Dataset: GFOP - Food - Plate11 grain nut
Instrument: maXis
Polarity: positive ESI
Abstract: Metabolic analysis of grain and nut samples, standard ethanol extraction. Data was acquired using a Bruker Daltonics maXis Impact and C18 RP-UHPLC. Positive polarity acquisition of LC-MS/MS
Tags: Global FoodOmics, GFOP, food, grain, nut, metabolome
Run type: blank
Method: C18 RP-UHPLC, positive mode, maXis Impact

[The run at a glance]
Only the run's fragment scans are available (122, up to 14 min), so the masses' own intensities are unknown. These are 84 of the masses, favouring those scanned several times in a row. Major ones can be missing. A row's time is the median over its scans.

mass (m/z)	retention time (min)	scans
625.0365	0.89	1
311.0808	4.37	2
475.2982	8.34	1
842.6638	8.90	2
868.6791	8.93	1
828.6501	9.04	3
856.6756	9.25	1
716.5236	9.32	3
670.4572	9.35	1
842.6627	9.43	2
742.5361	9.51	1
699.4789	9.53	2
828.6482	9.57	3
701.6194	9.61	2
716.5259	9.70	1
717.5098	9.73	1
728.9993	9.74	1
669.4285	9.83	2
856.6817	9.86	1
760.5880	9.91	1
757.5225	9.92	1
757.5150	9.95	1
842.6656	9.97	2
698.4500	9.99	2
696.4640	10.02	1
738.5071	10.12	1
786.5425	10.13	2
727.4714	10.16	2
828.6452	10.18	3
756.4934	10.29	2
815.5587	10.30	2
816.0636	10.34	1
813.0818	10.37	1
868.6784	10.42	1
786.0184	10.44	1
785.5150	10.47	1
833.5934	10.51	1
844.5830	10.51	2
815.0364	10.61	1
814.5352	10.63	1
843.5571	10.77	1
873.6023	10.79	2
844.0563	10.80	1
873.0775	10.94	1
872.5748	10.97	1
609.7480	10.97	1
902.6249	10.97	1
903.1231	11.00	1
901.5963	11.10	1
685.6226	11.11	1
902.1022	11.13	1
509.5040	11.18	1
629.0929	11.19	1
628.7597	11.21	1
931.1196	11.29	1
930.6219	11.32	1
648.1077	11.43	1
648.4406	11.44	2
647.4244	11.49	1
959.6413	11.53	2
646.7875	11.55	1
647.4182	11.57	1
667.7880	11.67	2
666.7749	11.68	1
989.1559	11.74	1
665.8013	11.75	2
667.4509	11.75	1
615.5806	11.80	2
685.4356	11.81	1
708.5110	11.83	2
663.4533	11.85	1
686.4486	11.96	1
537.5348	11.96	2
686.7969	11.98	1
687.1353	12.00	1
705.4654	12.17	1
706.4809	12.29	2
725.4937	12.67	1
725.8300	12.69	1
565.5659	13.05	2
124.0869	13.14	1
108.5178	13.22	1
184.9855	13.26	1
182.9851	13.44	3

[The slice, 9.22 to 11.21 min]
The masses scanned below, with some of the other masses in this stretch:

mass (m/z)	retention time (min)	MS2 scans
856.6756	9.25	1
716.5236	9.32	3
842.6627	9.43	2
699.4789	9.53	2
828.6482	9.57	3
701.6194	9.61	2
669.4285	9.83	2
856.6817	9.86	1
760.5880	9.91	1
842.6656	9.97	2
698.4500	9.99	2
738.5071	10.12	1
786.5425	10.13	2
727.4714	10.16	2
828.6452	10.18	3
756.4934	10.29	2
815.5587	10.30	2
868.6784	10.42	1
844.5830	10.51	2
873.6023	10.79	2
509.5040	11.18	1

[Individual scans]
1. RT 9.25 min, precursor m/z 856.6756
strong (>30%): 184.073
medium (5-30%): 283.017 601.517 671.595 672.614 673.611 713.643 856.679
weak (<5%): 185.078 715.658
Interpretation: Level 4: C49H95NO8P+.
Peaks: 856.679 = precursor | 715.658 = C47H87O4+ | 713.643 = C47H85O4+ | 673.611 = C44H81O4+ | 671.595 = C44H79O4+ | 601.517 = C39H69O4+ | 184.073 = C5H15NO4P+

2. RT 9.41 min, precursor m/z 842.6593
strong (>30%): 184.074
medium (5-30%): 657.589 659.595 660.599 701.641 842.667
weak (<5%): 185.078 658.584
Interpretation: The ion is C48H93NO8P+. Likely class: Glycerophospholipids.
Peaks: 842.667 = precursor | 659.595 = C43H79O4+ | 184.074 = C5H15NO4P+

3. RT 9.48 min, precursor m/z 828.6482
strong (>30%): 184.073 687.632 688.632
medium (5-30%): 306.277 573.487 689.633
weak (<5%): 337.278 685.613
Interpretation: The ion is C47H91NO8P+. Likely class: Glycerophospholipids.
Peaks: 687.632 = C45H83O4+ | 685.613 = C45H81O4+ | 573.487 = C37H65O4+ | 184.073 = C5H15NO4P+

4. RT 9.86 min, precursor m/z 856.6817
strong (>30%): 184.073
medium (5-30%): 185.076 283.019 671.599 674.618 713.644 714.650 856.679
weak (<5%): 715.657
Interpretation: The ion is best explained as C49H95NO8P+.
Peaks: 856.679 = precursor | 715.657 = C47H87O4+ | 714.650 = C43H89NO4P+ | 713.644 = C47H85O4+ | 674.618 = C40H85NO4P+ | 671.599 = C44H79O4+ | 184.073 = C5H15NO4P+

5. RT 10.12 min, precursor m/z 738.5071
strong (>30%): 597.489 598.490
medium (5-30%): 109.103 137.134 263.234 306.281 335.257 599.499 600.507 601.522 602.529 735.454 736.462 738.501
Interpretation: Lipid: PE 36:5 (C41H72NO8P, [M+H]+).
Peaks: 738.501 = precursor | 601.522 = C39H69O4+ | 597.489 = C39H65O4+ | 306.281 = C20H36NO+

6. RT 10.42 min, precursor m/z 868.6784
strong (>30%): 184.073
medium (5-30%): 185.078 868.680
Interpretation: Lipid: PC 42:3 (C50H94NO8P, [M+H]+).
Peaks: 868.680 = precursor | 184.073 = C5H15NO4P+

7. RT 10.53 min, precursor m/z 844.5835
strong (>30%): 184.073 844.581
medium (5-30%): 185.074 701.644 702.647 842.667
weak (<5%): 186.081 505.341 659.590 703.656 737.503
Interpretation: The ion is best explained as C49H83NO8P+.
Peaks: 844.581 = precursor | 184.073 = C5H15NO4P+

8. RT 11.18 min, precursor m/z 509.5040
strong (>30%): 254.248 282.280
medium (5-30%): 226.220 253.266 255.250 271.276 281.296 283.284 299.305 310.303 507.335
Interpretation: C32H65N2O2+; most likely C32H64N2O2 as [M+H]+. No structure assigned. Likely class: Fatty Acyls.
Peaks: 299.305 = C18H39N2O+ | 282.280 = C18H36NO+ | 281.296 = C18H37N2+ | 254.248 = C16H32NO+
Chance of each structure for C32H64N2O2 [M+H]+: N-[2-(tetradecanoylamino)ethyl]hexadecanamide, CCCCCCCCCCCCCCCC(=O)NCCNC(=O)CCCCCCCCCCCCC (0.50) | other (0.50)

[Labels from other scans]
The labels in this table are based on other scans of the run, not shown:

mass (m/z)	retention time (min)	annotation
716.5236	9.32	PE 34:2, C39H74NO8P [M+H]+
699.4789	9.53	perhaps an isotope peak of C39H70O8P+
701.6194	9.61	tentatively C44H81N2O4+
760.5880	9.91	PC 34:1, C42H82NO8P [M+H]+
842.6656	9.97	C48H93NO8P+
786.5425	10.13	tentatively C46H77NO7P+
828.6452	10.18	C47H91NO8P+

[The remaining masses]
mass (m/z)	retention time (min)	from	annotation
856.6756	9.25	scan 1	C49H95NO8P+
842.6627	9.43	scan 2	C48H93NO8P+
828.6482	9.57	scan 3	C47H91NO8P+
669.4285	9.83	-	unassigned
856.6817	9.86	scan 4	C49H95NO8P+
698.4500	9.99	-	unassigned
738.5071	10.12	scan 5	PE 36:5, C41H72NO8P [M+H]+
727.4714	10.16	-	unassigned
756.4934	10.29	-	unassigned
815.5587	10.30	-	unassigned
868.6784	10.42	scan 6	PC 42:3, C50H94NO8P [M+H]+
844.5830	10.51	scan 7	C49H83NO8P+
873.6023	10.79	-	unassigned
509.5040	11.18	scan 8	probably C32H64N2O2 [M+H]+